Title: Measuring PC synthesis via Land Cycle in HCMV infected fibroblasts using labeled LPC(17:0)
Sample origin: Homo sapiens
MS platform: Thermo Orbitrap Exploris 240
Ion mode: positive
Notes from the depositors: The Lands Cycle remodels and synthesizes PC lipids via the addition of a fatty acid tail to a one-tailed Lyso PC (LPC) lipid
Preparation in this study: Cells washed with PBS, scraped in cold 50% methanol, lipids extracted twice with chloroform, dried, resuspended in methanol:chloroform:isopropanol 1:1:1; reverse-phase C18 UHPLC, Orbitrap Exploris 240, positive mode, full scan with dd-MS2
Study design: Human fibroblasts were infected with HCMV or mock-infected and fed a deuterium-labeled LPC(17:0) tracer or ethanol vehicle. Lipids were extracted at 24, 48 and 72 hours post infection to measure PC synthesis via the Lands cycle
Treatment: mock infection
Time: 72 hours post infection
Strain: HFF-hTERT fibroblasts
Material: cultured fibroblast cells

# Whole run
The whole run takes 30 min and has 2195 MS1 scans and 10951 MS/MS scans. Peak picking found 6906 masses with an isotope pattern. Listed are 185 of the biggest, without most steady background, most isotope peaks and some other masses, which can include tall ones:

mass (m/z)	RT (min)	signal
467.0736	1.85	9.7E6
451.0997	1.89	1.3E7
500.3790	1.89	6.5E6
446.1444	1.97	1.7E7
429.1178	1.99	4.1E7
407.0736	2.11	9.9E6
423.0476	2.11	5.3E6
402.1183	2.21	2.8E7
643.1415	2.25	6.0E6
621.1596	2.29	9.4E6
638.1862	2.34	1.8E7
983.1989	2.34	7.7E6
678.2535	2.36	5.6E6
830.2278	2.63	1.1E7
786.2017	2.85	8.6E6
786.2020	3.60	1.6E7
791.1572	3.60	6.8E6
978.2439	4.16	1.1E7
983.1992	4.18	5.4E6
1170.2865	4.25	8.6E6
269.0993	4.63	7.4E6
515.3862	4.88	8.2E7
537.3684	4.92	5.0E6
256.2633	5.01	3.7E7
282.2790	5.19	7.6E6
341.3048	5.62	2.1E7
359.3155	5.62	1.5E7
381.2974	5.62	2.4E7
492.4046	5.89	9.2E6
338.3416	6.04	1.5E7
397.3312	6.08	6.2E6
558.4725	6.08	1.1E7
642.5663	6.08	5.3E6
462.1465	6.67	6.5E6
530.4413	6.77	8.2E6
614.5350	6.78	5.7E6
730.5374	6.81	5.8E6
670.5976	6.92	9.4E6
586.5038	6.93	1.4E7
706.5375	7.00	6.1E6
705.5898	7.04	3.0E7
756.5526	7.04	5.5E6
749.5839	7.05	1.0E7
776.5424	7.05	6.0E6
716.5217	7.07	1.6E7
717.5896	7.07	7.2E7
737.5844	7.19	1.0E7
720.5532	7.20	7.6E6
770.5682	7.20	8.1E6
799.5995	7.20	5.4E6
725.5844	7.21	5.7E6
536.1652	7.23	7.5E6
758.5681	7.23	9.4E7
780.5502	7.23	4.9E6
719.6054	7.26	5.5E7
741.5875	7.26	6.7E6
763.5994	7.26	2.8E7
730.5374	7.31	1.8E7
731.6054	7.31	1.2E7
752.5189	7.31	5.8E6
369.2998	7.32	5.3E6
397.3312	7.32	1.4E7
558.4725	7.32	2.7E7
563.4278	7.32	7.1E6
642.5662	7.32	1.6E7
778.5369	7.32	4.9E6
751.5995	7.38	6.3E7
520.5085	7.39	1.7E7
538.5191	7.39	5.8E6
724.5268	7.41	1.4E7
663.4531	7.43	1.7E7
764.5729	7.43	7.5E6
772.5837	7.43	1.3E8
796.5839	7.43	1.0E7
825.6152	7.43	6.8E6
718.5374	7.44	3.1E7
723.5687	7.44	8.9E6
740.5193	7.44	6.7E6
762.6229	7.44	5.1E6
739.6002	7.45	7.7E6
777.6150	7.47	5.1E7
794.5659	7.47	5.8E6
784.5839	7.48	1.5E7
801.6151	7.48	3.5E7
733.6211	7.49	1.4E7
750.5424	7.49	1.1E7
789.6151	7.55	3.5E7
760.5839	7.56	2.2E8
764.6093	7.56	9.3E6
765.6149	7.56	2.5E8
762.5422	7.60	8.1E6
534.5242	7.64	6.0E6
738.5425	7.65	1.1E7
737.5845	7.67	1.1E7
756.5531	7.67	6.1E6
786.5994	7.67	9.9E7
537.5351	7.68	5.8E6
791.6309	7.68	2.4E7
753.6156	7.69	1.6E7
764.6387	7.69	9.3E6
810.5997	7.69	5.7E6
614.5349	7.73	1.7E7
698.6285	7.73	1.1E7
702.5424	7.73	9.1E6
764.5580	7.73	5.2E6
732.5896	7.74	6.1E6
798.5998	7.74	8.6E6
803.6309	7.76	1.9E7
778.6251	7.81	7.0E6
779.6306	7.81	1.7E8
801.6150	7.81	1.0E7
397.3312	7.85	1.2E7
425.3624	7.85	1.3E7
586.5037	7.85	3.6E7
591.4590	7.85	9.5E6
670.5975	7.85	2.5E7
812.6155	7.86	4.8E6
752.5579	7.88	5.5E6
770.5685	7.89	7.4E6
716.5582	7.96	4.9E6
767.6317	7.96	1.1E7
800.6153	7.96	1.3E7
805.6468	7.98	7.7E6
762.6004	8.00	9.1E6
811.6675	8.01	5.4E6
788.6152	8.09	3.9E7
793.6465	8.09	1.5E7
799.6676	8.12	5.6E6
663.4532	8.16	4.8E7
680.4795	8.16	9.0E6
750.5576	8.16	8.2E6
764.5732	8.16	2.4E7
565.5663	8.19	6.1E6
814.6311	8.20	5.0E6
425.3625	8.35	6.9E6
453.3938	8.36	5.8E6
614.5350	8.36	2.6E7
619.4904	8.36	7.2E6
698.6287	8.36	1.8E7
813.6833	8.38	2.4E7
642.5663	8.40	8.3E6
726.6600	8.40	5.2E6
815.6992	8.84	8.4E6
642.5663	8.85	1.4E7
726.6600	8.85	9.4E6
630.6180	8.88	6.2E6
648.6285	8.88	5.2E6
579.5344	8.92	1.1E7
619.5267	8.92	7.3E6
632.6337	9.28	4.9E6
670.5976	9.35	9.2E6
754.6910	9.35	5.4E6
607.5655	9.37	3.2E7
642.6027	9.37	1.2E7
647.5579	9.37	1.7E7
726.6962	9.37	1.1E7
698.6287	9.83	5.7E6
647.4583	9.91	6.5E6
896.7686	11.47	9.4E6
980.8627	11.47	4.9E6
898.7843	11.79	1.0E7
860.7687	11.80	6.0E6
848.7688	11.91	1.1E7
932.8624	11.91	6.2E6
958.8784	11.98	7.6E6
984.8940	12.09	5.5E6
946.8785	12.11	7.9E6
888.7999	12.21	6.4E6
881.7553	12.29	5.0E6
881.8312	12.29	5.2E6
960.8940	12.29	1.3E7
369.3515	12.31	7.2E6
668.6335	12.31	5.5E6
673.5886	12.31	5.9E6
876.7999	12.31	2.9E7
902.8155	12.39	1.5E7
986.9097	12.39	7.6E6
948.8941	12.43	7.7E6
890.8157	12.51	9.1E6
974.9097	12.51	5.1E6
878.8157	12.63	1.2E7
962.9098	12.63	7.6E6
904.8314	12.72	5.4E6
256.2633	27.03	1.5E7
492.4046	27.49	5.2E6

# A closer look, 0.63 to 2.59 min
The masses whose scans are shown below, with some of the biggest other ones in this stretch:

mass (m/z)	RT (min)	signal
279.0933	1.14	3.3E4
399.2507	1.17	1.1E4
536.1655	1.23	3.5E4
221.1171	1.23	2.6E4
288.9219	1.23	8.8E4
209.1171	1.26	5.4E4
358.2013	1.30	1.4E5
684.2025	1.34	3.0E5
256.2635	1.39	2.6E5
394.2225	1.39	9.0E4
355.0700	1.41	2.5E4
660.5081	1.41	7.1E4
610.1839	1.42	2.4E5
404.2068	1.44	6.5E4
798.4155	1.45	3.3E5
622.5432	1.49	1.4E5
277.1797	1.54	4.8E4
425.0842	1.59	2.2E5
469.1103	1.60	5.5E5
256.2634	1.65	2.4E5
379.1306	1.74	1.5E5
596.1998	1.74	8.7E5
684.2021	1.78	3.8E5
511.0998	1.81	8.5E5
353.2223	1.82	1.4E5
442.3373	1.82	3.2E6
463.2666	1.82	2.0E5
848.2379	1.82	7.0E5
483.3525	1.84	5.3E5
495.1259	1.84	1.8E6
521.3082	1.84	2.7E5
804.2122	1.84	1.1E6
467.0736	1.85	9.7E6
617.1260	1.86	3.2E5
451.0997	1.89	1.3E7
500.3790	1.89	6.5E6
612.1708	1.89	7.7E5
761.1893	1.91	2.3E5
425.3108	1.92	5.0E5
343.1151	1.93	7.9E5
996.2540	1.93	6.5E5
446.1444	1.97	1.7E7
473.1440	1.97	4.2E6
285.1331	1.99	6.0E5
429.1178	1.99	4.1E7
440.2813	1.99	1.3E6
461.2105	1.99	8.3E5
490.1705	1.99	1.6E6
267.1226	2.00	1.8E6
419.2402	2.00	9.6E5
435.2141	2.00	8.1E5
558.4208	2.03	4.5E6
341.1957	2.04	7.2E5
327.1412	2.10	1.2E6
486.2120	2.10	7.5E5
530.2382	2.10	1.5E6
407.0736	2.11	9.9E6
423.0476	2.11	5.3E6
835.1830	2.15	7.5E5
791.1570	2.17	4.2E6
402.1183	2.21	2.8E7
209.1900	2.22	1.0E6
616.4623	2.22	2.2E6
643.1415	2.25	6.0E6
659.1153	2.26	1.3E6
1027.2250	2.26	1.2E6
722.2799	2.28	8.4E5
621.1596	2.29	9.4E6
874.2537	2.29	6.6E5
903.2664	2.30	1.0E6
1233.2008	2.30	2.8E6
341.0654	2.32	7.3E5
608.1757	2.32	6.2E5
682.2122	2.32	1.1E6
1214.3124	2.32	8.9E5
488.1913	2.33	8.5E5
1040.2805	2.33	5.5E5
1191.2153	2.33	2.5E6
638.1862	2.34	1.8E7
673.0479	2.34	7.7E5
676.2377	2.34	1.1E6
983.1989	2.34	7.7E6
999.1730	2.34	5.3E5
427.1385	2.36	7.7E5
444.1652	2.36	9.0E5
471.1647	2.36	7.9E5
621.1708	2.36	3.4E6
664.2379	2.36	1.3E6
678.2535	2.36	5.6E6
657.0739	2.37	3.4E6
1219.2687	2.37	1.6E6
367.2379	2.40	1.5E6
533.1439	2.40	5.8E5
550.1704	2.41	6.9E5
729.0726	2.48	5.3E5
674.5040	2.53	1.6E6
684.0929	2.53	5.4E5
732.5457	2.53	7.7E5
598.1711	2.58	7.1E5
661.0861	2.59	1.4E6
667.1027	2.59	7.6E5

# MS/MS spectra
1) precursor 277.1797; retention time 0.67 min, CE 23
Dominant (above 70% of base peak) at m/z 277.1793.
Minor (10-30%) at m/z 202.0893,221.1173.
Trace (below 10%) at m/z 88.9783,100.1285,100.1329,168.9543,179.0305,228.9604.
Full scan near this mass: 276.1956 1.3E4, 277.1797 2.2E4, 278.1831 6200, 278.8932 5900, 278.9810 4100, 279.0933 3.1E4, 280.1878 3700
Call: Tentative composition C17H25O3+. A better scan would help confirm this.

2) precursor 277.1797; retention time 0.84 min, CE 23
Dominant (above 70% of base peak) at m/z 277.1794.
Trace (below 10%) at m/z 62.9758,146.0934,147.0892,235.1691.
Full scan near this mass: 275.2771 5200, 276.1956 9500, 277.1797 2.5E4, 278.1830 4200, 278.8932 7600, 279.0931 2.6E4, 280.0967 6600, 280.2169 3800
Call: Composition C17H25O3+; not identified further. Estimated probability 0.91.
Peak formulas, by exact mass: 277.1794: precursor; 235.1691: C15H23O2+ loss of C2H2O

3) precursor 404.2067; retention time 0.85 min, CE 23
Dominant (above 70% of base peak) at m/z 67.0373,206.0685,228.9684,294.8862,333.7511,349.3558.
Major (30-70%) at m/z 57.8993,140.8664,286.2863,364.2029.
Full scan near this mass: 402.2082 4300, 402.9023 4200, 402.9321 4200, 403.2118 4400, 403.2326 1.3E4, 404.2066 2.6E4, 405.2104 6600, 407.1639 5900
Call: Tentative composition C22H30NO6+. A better scan would help confirm this. Some main peaks are unassigned, so the spectrum may be mixed.

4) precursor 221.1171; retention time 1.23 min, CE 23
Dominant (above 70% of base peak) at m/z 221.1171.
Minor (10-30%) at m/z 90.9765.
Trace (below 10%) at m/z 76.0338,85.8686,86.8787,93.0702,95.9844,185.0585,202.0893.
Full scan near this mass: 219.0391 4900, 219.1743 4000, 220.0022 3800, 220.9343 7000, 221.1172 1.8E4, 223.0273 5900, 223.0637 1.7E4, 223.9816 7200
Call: Tentative composition C13H17O3+. Possibly formed in the source.

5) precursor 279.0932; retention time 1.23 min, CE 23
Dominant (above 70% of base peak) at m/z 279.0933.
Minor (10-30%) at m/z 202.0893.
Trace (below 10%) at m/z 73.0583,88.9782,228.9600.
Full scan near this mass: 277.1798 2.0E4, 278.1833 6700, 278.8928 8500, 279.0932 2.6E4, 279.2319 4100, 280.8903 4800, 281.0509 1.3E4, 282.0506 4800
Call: Tentative composition C8H15N4O7+. A better scan would help confirm this.

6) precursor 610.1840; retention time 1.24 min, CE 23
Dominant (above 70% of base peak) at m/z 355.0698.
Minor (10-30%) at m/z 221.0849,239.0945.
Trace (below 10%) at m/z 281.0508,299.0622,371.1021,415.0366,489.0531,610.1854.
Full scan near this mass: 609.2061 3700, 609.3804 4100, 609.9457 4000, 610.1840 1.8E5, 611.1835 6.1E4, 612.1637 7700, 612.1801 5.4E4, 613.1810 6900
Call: Reads as siloxane background ion. Estimated probability 0.95.

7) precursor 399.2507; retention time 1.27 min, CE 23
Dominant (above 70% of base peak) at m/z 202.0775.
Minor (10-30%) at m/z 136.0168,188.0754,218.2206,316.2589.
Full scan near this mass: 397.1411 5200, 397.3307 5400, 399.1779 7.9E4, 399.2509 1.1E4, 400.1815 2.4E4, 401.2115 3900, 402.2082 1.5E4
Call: Tentative formulas, best first: C18H40O7P+ 0.16. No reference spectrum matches. The spectrum may be mixed.

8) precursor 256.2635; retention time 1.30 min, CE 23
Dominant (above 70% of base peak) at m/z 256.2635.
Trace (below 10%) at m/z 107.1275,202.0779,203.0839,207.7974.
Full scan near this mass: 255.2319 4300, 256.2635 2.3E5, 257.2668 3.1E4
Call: Tentative composition C16H34NO+. Another ion of the same compound would help confirm this.

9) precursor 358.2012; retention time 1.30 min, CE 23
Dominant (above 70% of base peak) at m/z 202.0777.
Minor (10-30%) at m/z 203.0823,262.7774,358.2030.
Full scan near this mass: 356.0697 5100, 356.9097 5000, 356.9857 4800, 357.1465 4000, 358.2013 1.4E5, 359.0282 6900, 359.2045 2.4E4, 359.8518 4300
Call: Composition C21H28NO4+; not identified further. A better scan would help confirm this. Some main peaks are unassigned, so the spectrum may be mixed.

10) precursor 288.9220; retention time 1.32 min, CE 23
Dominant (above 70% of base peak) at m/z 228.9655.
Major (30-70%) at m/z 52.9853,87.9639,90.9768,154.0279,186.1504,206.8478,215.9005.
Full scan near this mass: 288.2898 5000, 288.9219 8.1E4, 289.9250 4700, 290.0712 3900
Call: Reads as inorganic or metal-containing ion. Estimated probability 0.65.

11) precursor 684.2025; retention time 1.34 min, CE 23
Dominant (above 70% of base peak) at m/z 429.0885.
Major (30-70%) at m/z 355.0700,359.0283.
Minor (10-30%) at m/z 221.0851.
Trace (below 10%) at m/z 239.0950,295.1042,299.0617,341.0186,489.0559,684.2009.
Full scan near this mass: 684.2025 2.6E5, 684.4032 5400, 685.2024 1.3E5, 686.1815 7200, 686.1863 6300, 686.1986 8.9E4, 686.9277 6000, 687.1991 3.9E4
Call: Reads as siloxane background ion. Estimated probability 0.95.

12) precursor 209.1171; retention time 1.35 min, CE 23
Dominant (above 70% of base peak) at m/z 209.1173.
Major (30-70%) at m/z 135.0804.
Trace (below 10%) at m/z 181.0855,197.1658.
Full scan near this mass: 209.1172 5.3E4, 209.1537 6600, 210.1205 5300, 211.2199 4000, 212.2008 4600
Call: Likely formula C12H16O3 ([M+H]+, ion C12H17O3+). Estimated probability 0.72.
Candidates for C12H16O3 [M+H]+, with the chance of each: ethyl 2-(4-ethylphenoxy)acetate, CCOC(=O)COc1ccc(CC)cc1: 11%; not listed: 89%
Peak formulas, by exact mass: 209.1173: precursor; 181.0855: C10H13O3+ loss of C2H4; 135.0804: C9H11O+ loss of C3H6O2

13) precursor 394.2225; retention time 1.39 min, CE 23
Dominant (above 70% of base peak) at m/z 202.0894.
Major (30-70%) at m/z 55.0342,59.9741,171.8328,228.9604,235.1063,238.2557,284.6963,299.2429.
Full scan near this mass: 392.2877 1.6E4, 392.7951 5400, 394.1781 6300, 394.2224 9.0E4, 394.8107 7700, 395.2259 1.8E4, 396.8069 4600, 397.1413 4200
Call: Tentative composition C21H32NO6+. A better scan would help confirm this. Some main peaks are unassigned, so the spectrum may be mixed.

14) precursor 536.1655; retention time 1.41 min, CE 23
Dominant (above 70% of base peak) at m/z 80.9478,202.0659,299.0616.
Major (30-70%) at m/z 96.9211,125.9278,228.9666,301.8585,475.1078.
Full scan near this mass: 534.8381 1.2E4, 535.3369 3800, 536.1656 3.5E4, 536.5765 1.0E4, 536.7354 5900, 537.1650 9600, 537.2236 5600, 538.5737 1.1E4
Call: Reads as siloxane background ion. A better scan would help confirm this. Estimated probability 0.93.

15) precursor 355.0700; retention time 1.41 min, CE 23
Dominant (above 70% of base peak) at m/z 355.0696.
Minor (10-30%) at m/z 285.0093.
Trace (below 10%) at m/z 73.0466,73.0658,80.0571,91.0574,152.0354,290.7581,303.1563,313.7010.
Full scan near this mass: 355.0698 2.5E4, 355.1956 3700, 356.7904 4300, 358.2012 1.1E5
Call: Reads as siloxane background ion. Estimated probability 0.95.

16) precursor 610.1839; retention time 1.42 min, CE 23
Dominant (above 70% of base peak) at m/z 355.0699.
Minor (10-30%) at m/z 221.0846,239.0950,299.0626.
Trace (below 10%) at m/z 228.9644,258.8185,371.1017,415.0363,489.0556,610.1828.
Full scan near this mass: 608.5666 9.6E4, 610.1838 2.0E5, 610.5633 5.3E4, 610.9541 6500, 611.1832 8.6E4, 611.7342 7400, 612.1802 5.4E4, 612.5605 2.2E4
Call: Reads as siloxane background ion. Estimated probability 0.95.

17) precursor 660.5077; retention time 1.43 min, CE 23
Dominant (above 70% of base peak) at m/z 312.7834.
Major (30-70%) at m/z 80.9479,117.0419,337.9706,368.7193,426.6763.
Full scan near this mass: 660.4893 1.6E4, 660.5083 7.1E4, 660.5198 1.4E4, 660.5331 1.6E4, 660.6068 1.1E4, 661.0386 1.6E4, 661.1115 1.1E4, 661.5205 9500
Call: Reads as inorganic or metal-containing ion. Estimated probability 0.65. The spectrum may be mixed.

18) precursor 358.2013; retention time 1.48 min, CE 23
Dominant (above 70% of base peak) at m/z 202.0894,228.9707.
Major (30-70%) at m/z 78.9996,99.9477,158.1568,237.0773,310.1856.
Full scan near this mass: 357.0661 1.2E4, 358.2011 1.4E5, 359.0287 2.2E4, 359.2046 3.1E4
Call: Tentative composition C21H28NO4+. A better scan would help confirm this. Some main peaks are unassigned, so the spectrum may be mixed.

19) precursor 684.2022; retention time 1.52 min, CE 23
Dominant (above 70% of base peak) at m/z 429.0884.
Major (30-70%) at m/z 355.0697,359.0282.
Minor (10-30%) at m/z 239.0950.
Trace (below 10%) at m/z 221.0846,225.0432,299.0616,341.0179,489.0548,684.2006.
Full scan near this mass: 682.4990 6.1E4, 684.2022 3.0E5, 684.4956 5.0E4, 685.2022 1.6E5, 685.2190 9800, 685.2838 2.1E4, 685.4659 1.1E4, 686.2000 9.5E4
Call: Reads as siloxane background ion. Estimated probability 0.95.

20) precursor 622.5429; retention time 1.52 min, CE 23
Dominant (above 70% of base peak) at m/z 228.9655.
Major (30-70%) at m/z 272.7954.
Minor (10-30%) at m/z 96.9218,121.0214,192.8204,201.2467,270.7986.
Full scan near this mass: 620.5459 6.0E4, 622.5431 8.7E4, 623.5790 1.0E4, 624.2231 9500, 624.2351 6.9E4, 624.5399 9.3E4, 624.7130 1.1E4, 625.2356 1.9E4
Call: Reads as inorganic or metal-containing ion. Estimated probability 0.65.

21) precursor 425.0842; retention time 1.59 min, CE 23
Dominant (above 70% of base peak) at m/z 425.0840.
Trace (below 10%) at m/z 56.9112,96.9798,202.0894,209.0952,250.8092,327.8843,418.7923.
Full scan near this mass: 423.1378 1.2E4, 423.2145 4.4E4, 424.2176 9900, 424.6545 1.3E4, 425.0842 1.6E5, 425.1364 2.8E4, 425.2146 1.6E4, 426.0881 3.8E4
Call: Reads as inorganic or metal-containing ion. Estimated probability 0.65.

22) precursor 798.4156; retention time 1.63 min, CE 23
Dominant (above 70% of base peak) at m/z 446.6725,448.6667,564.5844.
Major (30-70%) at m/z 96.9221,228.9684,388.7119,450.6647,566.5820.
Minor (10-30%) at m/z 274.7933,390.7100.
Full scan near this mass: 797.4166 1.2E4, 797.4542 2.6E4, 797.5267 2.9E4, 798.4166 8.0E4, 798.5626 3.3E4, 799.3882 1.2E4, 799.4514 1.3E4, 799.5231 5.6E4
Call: No confident formula. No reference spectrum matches.

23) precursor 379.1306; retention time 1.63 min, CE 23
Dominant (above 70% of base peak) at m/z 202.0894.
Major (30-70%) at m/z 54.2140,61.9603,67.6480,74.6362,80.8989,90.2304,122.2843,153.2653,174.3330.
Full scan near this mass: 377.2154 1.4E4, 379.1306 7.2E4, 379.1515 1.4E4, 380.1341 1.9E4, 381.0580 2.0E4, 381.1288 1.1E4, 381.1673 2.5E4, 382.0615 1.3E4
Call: Tentative composition C21H24KO4+. Another ion of the same compound would help confirm this. Some main peaks are unassigned, so the spectrum may be mixed.

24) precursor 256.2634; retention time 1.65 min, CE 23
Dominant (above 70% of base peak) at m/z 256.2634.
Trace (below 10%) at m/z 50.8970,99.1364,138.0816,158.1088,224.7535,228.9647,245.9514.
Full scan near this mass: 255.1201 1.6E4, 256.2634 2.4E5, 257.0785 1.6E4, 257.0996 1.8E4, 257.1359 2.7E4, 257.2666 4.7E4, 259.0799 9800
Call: Tentative composition C16H34NO+.

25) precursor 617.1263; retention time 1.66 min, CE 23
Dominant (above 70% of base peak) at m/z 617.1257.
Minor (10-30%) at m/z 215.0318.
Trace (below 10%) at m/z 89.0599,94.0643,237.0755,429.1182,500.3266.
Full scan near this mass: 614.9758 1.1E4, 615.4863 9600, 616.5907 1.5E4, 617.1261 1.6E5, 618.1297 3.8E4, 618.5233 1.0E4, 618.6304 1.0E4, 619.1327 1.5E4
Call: [M+Na]+ of C30H26O13; best candidate, uncertain: O=C(O)c1ccc(C(=O)OCCOC(=O)c2ccc(C(=O)OCCOC(=O)c3ccc(C(=O)OCCO)cc3)cc2)cc1. Estimated probability 0.65. Class: Carboxylic acids and derivatives.
Candidates for C30H26O13 [M+Na]+, with the chance of each: O=C(O)c1ccc(C(=O)OCCOC(=O)c2ccc(C(=O)OCCOC(=O)c3ccc(C(=O)OCCO)cc3)cc2)cc1: 65%; not listed: 35%
Peak formulas, by exact mass: 617.1257: precursor; 429.1182: C22H21O9+ loss of C8H5NaO4; 237.0755: C12H13O5+; 215.0318: C10H8NaO4+; 89.0599: C4H9O2+

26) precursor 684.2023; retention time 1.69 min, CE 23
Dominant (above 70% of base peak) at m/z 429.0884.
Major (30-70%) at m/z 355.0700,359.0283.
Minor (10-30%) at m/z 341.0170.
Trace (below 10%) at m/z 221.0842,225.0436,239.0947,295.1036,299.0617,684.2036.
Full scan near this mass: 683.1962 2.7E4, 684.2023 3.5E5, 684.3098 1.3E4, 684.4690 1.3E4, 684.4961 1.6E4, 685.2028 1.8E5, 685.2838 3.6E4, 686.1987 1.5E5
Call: Reads as siloxane background ion. Estimated probability 0.95.

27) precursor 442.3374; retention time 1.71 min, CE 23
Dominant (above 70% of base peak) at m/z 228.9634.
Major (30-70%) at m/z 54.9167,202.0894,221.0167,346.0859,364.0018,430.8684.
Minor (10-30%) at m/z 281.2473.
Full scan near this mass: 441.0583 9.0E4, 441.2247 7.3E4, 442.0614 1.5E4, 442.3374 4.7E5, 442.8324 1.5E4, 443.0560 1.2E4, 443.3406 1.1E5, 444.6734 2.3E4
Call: Tentative composition C21H48NO8+. Another ion of the same compound would help confirm this.

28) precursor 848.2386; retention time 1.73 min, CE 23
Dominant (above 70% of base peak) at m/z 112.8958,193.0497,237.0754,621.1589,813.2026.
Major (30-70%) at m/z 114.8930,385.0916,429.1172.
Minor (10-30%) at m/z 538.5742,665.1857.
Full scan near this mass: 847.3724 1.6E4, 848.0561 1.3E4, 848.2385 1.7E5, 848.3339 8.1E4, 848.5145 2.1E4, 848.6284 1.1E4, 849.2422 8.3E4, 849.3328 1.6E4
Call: Likely formula C42H38O18 ([M+NH4]+, ion C42H42NO18+). Estimated probability 0.78.
Candidates for C42H38O18 [M+NH4]+, with the chance of each: O=C(OCCO)c1ccc(C(=O)OCCOC(=O)c2ccc(C(=O)OCCOC(=O)c3ccc(C(=O)OCCOC(=O)c4ccc(C(=O)OCCO)cc4)cc3)cc2)cc1: 48%; not listed: 52%
Peak formulas, by exact mass: 813.2026: C42H37O17+ loss of H2O + NH3; 665.1857: C34H33O14+ loss of C8H9NO4; 621.1589: C32H29O13+; 429.1172: C22H21O9+; 385.0916: C20H17O8+; 237.0754: C12H13O5+; 193.0497: C10H9O4+

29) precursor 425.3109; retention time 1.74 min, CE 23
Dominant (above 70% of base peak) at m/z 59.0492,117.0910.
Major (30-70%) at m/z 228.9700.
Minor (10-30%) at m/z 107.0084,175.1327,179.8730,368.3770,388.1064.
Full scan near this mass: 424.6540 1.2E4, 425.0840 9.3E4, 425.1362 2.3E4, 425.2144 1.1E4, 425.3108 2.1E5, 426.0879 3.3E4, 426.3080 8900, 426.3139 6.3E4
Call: [M+H]+ of C21H44O8, probably PPG (7), CC(O)COC(C)COC(C)COC(C)COC(C)COC(C)COC(C)CO. A better scan would help confirm this. Estimated probability 0.72.
Candidates for C21H44O8 [M+H]+, with the chance of each: PPG (7), CC(O)COC(C)COC(C)COC(C)COC(C)COC(C)COC(C)CO: 72%; CC(O)COCC(C)OCC(C)OCC(C)OCC(C)OCC(C)OCC(C)O: 7%; not listed: 21%
Peak formulas, by exact mass: 175.1327: C9H19O3+; 117.0910: C6H13O2+; 59.0492: C3H7O+

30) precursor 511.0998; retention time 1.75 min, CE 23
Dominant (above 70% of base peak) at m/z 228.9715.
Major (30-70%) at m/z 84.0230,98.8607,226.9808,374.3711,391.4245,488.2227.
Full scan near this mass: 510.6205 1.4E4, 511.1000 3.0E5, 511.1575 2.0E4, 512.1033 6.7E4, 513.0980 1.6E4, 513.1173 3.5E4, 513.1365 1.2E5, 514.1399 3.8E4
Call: Tentative composition C24H24KO10+. Another ion of the same compound would help confirm this.

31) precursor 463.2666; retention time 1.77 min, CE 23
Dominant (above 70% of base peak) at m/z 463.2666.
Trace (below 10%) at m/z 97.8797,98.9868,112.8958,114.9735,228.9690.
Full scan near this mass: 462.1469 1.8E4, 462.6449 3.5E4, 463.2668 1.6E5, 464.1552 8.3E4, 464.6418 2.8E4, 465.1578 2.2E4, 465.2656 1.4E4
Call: Appears at about the same time as scan 29, and the two masses fit one molecule, C21H44O8, as [M+H]+ there and [M+K]+ here. So this ion is probably C21H44KO8+.

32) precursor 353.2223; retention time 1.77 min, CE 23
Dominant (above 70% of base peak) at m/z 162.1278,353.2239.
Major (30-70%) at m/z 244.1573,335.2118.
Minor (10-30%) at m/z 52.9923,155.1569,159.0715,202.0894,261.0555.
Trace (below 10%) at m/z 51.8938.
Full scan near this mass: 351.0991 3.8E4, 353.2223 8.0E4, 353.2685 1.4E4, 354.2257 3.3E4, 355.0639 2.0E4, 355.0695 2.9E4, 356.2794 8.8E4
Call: Composition C22H29N2O2+; not identified further. Estimated probability 1.00.
Peak formulas, by exact mass: 353.2239: precursor; 335.2118: C22H27N2O+ loss of H2O; 244.1573: C15H20N2O+•; 162.1278: C11H16N+ loss of C11H13NO2

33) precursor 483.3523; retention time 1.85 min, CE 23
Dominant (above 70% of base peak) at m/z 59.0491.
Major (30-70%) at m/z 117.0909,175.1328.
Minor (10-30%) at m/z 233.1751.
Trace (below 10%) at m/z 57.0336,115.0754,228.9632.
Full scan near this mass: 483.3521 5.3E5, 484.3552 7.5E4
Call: Putatively PPG (8) (C24H50O9, [M+H]+): CC(O)COC(C)COC(C)COC(C)COC(C)COC(C)COC(C)COC(C)CO A positional isomer or stereoisomer could give the same spectrum. Compound class: Organooxygen compounds.
Peak formulas, by exact mass: 233.1751: C12H25O4+; 175.1328: C9H19O3+; 117.0909: C6H13O2+; 115.0754: C6H11O2+; 59.0491: C3H7O+; 57.0336: C3H5O+

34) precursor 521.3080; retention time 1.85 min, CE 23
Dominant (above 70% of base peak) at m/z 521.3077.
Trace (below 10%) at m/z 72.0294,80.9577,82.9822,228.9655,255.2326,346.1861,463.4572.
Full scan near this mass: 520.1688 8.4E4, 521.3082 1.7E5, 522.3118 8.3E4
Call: Appears at about the same time as scan 33, and the two masses fit one molecule, C24H50O9, as [M+H]+ there and [M+K]+ here. That would make the ion C24H50KO9+.

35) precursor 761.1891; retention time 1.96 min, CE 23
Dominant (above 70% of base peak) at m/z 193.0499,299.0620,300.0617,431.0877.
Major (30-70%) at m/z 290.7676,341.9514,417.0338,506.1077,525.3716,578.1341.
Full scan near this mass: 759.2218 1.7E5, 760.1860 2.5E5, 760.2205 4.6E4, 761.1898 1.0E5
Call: Tentative composition C38H34NO16+. What was isolated is the M+1 isotope of that ion.

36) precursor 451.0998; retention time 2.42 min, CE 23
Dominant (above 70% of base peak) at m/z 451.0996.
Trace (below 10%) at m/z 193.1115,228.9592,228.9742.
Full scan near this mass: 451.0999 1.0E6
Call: Tentative composition C22H20NaO9+. Another ion of the same compound would help confirm this. Estimated probability 0.76.

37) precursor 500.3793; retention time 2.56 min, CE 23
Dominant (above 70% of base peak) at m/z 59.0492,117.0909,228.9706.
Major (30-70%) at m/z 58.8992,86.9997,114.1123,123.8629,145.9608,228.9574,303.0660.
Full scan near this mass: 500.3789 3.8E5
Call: This mass peaks at the same time as that of scan 33, and together they fit one molecule, C24H50O9, as [M+H]+ there and [M+NH4]+ here. The ion is then C24H54NO9+.

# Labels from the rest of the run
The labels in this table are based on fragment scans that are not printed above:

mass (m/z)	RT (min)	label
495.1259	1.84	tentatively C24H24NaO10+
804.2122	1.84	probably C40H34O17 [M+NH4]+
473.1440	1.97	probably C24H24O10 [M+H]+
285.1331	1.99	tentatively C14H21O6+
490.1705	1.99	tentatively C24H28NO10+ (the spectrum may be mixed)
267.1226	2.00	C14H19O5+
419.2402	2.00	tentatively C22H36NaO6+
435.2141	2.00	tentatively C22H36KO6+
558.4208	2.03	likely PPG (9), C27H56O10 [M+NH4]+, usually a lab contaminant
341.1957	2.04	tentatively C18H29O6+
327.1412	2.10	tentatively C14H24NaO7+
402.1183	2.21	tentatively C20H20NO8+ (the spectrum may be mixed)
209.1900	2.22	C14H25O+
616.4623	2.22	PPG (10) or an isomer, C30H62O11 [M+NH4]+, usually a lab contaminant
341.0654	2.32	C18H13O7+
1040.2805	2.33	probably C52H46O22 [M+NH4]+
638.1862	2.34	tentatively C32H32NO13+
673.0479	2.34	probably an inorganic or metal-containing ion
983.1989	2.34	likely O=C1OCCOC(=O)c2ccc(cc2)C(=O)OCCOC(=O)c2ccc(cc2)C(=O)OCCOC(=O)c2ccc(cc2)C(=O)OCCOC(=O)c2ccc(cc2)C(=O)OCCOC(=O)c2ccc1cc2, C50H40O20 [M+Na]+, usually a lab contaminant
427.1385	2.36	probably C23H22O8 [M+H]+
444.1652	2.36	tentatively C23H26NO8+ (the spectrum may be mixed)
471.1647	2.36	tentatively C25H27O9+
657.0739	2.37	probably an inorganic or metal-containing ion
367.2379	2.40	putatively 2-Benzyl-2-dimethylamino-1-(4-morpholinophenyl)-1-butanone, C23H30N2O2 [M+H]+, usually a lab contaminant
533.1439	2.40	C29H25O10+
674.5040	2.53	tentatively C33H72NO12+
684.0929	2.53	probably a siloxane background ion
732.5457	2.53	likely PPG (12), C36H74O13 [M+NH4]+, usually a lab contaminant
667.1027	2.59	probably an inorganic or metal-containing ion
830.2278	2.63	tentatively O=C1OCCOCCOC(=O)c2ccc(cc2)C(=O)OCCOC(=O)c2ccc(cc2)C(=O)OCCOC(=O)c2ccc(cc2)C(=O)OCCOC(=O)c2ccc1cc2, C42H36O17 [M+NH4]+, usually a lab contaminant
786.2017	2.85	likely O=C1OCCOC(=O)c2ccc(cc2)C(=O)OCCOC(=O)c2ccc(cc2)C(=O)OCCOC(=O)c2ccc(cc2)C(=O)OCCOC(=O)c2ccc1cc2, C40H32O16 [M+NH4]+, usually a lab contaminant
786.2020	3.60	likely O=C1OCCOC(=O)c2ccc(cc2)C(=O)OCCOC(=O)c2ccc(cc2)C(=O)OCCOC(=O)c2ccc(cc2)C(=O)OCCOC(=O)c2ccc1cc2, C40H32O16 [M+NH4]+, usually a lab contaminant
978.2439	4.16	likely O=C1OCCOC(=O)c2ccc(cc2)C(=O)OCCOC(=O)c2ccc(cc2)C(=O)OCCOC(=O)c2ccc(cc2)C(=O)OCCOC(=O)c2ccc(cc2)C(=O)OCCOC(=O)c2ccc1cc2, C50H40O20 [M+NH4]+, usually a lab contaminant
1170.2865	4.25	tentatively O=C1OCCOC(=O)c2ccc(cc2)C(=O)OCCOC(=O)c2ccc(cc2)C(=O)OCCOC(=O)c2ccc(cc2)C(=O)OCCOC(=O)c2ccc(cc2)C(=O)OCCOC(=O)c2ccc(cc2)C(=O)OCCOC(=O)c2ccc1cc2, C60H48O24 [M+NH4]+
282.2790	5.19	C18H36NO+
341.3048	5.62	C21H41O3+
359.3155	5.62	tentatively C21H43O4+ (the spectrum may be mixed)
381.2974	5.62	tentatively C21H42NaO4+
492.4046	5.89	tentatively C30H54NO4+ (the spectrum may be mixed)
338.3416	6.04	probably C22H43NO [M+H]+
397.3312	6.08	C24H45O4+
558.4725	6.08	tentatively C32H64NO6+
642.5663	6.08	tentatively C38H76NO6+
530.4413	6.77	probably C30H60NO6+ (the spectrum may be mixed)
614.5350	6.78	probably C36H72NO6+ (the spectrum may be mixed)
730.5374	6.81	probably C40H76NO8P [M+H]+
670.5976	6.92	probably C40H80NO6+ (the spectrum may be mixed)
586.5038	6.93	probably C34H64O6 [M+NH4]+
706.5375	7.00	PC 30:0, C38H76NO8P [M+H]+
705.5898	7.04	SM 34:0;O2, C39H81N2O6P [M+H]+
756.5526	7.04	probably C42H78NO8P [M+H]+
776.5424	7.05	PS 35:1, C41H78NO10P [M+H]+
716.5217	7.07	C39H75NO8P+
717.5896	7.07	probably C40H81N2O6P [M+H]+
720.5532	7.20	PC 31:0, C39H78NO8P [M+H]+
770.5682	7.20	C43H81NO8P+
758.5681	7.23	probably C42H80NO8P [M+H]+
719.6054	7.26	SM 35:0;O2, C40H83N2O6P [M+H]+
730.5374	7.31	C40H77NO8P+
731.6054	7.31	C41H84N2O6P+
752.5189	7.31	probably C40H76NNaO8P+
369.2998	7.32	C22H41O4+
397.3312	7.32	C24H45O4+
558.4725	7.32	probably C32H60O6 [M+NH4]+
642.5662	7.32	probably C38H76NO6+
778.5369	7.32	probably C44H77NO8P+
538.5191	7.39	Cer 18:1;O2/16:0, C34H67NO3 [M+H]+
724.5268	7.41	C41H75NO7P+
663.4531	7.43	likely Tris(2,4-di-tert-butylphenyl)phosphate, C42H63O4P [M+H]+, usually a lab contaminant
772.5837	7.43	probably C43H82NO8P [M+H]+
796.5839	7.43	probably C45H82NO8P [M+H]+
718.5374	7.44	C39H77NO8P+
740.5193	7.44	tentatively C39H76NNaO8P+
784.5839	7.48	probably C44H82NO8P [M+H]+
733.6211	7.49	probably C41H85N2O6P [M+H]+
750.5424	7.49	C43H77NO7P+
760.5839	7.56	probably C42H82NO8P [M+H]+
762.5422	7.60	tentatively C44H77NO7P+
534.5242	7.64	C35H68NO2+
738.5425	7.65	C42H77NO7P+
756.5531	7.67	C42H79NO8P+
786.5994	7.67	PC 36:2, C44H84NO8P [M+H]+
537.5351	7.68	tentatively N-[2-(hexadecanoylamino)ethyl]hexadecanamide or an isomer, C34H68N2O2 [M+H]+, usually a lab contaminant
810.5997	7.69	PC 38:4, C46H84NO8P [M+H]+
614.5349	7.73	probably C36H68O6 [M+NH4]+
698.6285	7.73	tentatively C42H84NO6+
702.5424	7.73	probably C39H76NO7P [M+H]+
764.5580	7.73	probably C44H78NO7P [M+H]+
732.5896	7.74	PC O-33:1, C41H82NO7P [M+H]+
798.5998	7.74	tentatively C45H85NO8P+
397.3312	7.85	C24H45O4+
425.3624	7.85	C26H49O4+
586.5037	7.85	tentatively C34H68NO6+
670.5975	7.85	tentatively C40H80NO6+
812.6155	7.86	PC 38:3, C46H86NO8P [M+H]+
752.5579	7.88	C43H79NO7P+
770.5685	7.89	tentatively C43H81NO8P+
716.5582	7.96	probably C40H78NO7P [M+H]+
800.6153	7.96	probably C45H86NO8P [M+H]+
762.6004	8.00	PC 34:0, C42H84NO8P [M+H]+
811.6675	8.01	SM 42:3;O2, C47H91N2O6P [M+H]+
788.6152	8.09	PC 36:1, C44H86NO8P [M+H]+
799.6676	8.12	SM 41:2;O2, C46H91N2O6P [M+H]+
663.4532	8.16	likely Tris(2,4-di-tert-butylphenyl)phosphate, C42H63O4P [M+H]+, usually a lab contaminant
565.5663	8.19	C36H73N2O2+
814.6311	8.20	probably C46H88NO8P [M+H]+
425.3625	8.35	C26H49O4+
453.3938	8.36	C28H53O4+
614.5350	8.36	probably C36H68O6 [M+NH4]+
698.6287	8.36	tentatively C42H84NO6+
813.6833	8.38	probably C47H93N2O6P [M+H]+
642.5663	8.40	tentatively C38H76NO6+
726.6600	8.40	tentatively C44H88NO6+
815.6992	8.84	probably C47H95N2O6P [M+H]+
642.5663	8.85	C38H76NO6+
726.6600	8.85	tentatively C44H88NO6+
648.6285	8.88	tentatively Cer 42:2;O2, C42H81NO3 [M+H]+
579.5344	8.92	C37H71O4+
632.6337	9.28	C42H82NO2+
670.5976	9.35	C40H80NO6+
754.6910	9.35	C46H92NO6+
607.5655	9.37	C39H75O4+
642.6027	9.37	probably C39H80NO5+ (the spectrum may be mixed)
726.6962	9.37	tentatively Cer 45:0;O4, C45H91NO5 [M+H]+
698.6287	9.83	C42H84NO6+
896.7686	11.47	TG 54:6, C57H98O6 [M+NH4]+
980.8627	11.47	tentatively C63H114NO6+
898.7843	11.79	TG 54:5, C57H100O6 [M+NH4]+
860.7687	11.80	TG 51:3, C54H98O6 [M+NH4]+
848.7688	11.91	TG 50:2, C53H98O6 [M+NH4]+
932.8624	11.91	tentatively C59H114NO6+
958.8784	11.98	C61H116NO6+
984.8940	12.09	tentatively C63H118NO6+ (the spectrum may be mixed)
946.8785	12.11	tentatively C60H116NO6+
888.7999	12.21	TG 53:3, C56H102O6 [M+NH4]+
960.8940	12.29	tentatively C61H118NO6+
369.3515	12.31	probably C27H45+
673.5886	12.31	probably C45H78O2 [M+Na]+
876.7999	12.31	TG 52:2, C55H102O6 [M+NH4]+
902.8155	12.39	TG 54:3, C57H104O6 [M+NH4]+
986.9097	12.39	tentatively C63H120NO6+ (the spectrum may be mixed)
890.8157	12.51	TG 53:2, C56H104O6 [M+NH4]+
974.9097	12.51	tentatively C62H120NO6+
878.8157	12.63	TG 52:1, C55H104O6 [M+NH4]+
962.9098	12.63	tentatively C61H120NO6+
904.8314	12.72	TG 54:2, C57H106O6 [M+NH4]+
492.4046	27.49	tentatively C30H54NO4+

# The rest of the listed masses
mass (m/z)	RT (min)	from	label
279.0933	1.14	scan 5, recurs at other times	tentatively C8H15N4O7+ (perhaps background, or a peak's tail)
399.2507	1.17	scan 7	not assigned
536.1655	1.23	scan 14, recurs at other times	probably a siloxane background ion (perhaps background, or a peak's tail)
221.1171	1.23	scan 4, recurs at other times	tentatively C13H17O3+ (perhaps background, or a peak's tail)
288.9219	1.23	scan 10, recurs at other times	probably an inorganic or metal-containing ion (perhaps background, or a peak's tail)
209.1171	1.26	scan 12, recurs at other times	probably C12H16O3 [M+H]+ (perhaps background, or a peak's tail)
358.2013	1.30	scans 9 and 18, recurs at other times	probably C21H28NO4+ (the spectrum may be mixed) (perhaps background, or a peak's tail)
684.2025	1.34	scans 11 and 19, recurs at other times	probably a siloxane background ion (perhaps background, or a peak's tail)
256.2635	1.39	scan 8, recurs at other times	tentatively C16H34NO+ (perhaps background, or a peak's tail)
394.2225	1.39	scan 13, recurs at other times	tentatively C21H32NO6+ (the spectrum may be mixed) (perhaps background, or a peak's tail)
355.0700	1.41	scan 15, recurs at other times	probably a siloxane background ion (perhaps background, or a peak's tail)
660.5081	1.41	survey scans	probably an isotope peak of 658.5109
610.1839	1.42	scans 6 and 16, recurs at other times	probably a siloxane background ion (perhaps background, or a peak's tail)
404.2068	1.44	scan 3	tentatively C22H30NO6+ (the spectrum may be mixed)
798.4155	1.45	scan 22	not assigned
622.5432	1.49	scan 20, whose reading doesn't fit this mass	not assigned
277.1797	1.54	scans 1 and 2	tentatively C17H25O3+
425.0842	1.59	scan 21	probably an inorganic or metal-containing ion
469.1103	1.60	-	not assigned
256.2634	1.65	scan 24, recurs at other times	tentatively C16H34NO+ (perhaps background, or a peak's tail)
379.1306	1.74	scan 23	tentatively C21H24KO4+ (the spectrum may be mixed)
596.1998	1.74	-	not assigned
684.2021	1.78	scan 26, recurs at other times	probably a siloxane background ion (perhaps background, or a peak's tail)
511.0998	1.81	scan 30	tentatively C24H24KO10+
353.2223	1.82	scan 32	C22H29N2O2+
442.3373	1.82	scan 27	tentatively C21H48NO8+
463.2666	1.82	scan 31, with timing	probably [M+K]+ of the molecule that gives 425.3108 (likely PPG (7)), usually a lab contaminant
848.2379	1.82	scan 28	probably C42H38O18 [M+NH4]+
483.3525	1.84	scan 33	putatively PPG (8), C24H50O9 [M+H]+, usually a lab contaminant
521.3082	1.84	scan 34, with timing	probably [M+K]+ of the molecule that gives 483.3525 (putatively PPG (8)), usually a lab contaminant
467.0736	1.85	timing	probably [M+K]+ of the molecule that gives 451.0997 (tentatively C22H20O9)
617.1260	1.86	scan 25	tentatively O=C(O)c1ccc(C(=O)OCCOC(=O)c2ccc(C(=O)OCCOC(=O)c3ccc(C(=O)OCCO)cc3)cc2)cc1, C30H26O13 [M+Na]+, usually a lab contaminant
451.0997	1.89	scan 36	tentatively C22H20NaO9+, which with 429.1178, 446.1444 and 467.0736 fits [M+Na]+ of C22H20O9
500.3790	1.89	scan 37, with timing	probably [M+NH4]+ of the molecule that gives 483.3525 (putatively PPG (8)), usually a lab contaminant
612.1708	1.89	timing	probably [M+NH4]+ of the molecule that gives 617.1260 (C30H26O13), usually a lab contaminant
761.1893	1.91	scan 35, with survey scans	probably an isotope peak of 760.1860
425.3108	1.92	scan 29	likely PPG (7), C21H44O8 [M+H]+, usually a lab contaminant
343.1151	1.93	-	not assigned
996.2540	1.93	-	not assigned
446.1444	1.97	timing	probably [M+NH4]+ of the molecule that gives 451.0997 (tentatively C22H20O9)
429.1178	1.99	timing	probably [M+H]+ of the molecule that gives 451.0997 (tentatively C22H20O9)
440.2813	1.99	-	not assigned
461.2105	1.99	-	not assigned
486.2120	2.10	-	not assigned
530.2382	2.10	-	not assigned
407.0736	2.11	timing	probably [M+Na]+ of the molecule that gives 402.1183 (tentatively C20H16O8)
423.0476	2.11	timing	probably [M+K]+ of the molecule that gives 402.1183 (tentatively C20H16O8)
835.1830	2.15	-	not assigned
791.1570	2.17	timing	probably [2M+Na]+ of the molecule that gives 402.1183 (tentatively C20H16O8)
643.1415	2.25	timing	probably [M+Na]+ of the molecule that gives 638.1862 (tentatively C32H28O13)
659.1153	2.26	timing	probably [M+K]+ of the molecule that gives 638.1862 (tentatively C32H28O13)
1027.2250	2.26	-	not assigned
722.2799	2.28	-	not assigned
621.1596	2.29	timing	probably [M+H]+ of the molecule that gives 638.1862 (tentatively C32H28O13)
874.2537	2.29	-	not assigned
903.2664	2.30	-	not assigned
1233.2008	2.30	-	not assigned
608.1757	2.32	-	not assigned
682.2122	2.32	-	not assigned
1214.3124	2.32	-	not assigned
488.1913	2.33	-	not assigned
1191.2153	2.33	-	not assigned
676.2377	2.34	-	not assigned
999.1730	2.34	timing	probably [M+K]+ of the molecule that gives 983.1989 (C50H40O20), usually a lab contaminant
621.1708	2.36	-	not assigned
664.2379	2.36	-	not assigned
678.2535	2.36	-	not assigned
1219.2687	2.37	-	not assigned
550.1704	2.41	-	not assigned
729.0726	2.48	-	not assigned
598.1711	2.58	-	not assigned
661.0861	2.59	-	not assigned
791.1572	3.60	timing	probably [M+Na]+ of the molecule that gives 786.2020 (C40H32O16), usually a lab contaminant
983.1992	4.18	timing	probably [M+Na]+ of the molecule that gives 978.2439 (C50H40O20), usually a lab contaminant
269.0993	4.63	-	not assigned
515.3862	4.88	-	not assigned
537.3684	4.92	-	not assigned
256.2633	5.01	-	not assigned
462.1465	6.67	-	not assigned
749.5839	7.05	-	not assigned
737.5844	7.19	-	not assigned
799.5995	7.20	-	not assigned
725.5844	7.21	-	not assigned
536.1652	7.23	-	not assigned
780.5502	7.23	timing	probably [M+Na]+ of the molecule that gives 758.5681 (C42H80NO8P)
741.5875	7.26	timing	probably [M+Na]+ of the molecule that gives 719.6054 (SM 35:0;O2)
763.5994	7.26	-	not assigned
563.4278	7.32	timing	probably [M+Na]+ of the molecule that gives 558.4725 (C32H60O6)
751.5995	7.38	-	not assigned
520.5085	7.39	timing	probably [M+H-H2O]+ of the molecule that gives 538.5191 (Cer 18:1;O2/16:0)
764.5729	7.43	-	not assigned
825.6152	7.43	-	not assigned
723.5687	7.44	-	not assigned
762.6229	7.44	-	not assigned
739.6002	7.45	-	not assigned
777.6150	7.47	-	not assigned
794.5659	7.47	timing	probably [M+Na]+ of the molecule that gives 772.5837 (C43H82NO8P)
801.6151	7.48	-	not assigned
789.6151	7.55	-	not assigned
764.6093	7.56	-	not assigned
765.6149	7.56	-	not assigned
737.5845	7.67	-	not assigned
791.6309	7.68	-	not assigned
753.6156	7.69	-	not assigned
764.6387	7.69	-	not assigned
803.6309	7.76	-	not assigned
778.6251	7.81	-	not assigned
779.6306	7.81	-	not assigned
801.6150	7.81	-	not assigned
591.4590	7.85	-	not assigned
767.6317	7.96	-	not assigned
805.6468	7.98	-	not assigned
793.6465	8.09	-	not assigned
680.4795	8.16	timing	probably [M+NH4]+ of the molecule that gives 663.4532 (likely Tris(2,4-di-tert-butylphenyl)phosphate), usually a lab contaminant
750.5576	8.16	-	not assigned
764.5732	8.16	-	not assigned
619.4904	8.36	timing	probably [M+Na]+ of the molecule that gives 614.5350 (C36H68O6)
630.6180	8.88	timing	probably [M+H-H2O]+ of the molecule that gives 648.6285 (tentatively Cer 42:2;O2)
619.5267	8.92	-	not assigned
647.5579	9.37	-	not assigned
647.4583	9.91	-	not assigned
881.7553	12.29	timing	probably [M+Na]+ of the molecule that gives 876.7999 (TG 52:2)
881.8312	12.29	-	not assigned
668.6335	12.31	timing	probably [M+NH4]+ of the molecule that gives 673.5886 (C45H78O2)
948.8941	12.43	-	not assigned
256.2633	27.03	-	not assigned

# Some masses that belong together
- At 1.84 min, 3 masses probably come from one molecule, putatively PPG (8) (C24H50O9), usually a lab contaminant: 483.3525 [M+H]+, 500.3790 [M+NH4]+ and 521.3082 [M+K]+.
- At 1.86 min, 2 masses probably come from one molecule, tentatively O=C(O)c1ccc(C(=O)OCCOC(=O)c2ccc(C(=O)OCCOC(=O)c3ccc(C(=O)OCCO)cc3)cc2)cc1 (C30H26O13), usually a lab contaminant: 617.1260 [M+Na]+ and 612.1708 [M+NH4]+.
- At 1.89 min, 4 masses probably come from one molecule, C22H20O9: 451.0997 [M+Na]+, 429.1178 [M+H]+, 446.1444 [M+NH4]+ and 467.0736 [M+K]+.
- At 1.92 min, 2 masses probably come from one molecule, likely PPG (7) (C21H44O8), usually a lab contaminant: 425.3108 [M+H]+ and 463.2666 [M+K]+.
- At 2.21 min, 4 masses probably come from one molecule, C20H16O8: 402.1183 [M+NH4]+, 407.0736 [M+Na]+, 423.0476 [M+K]+ and 791.1570 [2M+Na]+.
- At 2.34 min, 2 masses probably come from one molecule, likely O=C1OCCOC(=O)c2ccc(cc2)C(=O)OCCOC(=O)c2ccc(cc2)C(=O)OCCOC(=O)c2ccc(cc2)C(=O)OCCOC(=O)c2ccc(cc2)C(=O)OCCOC(=O)c2ccc1cc2 (C50H40O20), usually a lab contaminant: 983.1989 [M+Na]+ and 999.1730 [M+K]+.
- At 2.34 min, 4 masses probably come from one molecule, C32H28O13: 638.1862 [M+NH4]+, 621.1596 [M+H]+, 643.1415 [M+Na]+ and 659.1153 [M+K]+.
- At 3.60 min, 2 masses probably come from one molecule, likely O=C1OCCOC(=O)c2ccc(cc2)C(=O)OCCOC(=O)c2ccc(cc2)C(=O)OCCOC(=O)c2ccc(cc2)C(=O)OCCOC(=O)c2ccc1cc2 (C40H32O16), usually a lab contaminant: 786.2020 [M+NH4]+ and 791.1572 [M+Na]+.
- At 4.16 min, 2 masses probably come from one molecule, likely O=C1OCCOC(=O)c2ccc(cc2)C(=O)OCCOC(=O)c2ccc(cc2)C(=O)OCCOC(=O)c2ccc(cc2)C(=O)OCCOC(=O)c2ccc(cc2)C(=O)OCCOC(=O)c2ccc1cc2 (C50H40O20), usually a lab contaminant: 978.2439 [M+NH4]+ and 983.1992 [M+Na]+.
- At 7.23 min, 2 masses probably come from one molecule, C42H80NO8P: 758.5681 [M+H]+ and 780.5502 [M+Na]+.
- At 7.26 min, 2 masses probably come from one molecule, SM 35:0;O2 (C40H83N2O6P): 719.6054 [M+H]+ and 741.5875 [M+Na]+.
- At 7.32 min, 2 masses probably come from one molecule, C32H60O6: 558.4725 [M+NH4]+ and 563.4278 [M+Na]+.
- At 7.39 min, 2 masses probably come from one molecule, Cer 18:1;O2/16:0 (C34H67NO3): 538.5191 [M+H]+ and 520.5085 [M+H-H2O]+.
- At 7.43 min, 2 masses probably come from one molecule, C43H82NO8P: 772.5837 [M+H]+ and 794.5659 [M+Na]+.
- At 8.16 min, 2 masses probably come from one molecule, likely Tris(2,4-di-tert-butylphenyl)phosphate (C42H63O4P), usually a lab contaminant: 663.4532 [M+H]+ and 680.4795 [M+NH4]+.
- At 8.36 min, 2 masses probably come from one molecule, C36H68O6: 614.5350 [M+NH4]+ and 619.4904 [M+Na]+.
- At 8.88 min, 2 masses probably come from one molecule, tentatively Cer 42:2;O2 (C42H81NO3): 648.6285 [M+H]+ and 630.6180 [M+H-H2O]+.
- At 12.31 min, 2 masses probably come from one molecule, TG 52:2 (C55H102O6): 876.7999 [M+NH4]+ and 881.7553 [M+Na]+.
- At 12.31 min, 2 masses probably come from one molecule, C45H78O2: 673.5886 [M+Na]+ and 668.6335 [M+NH4]+.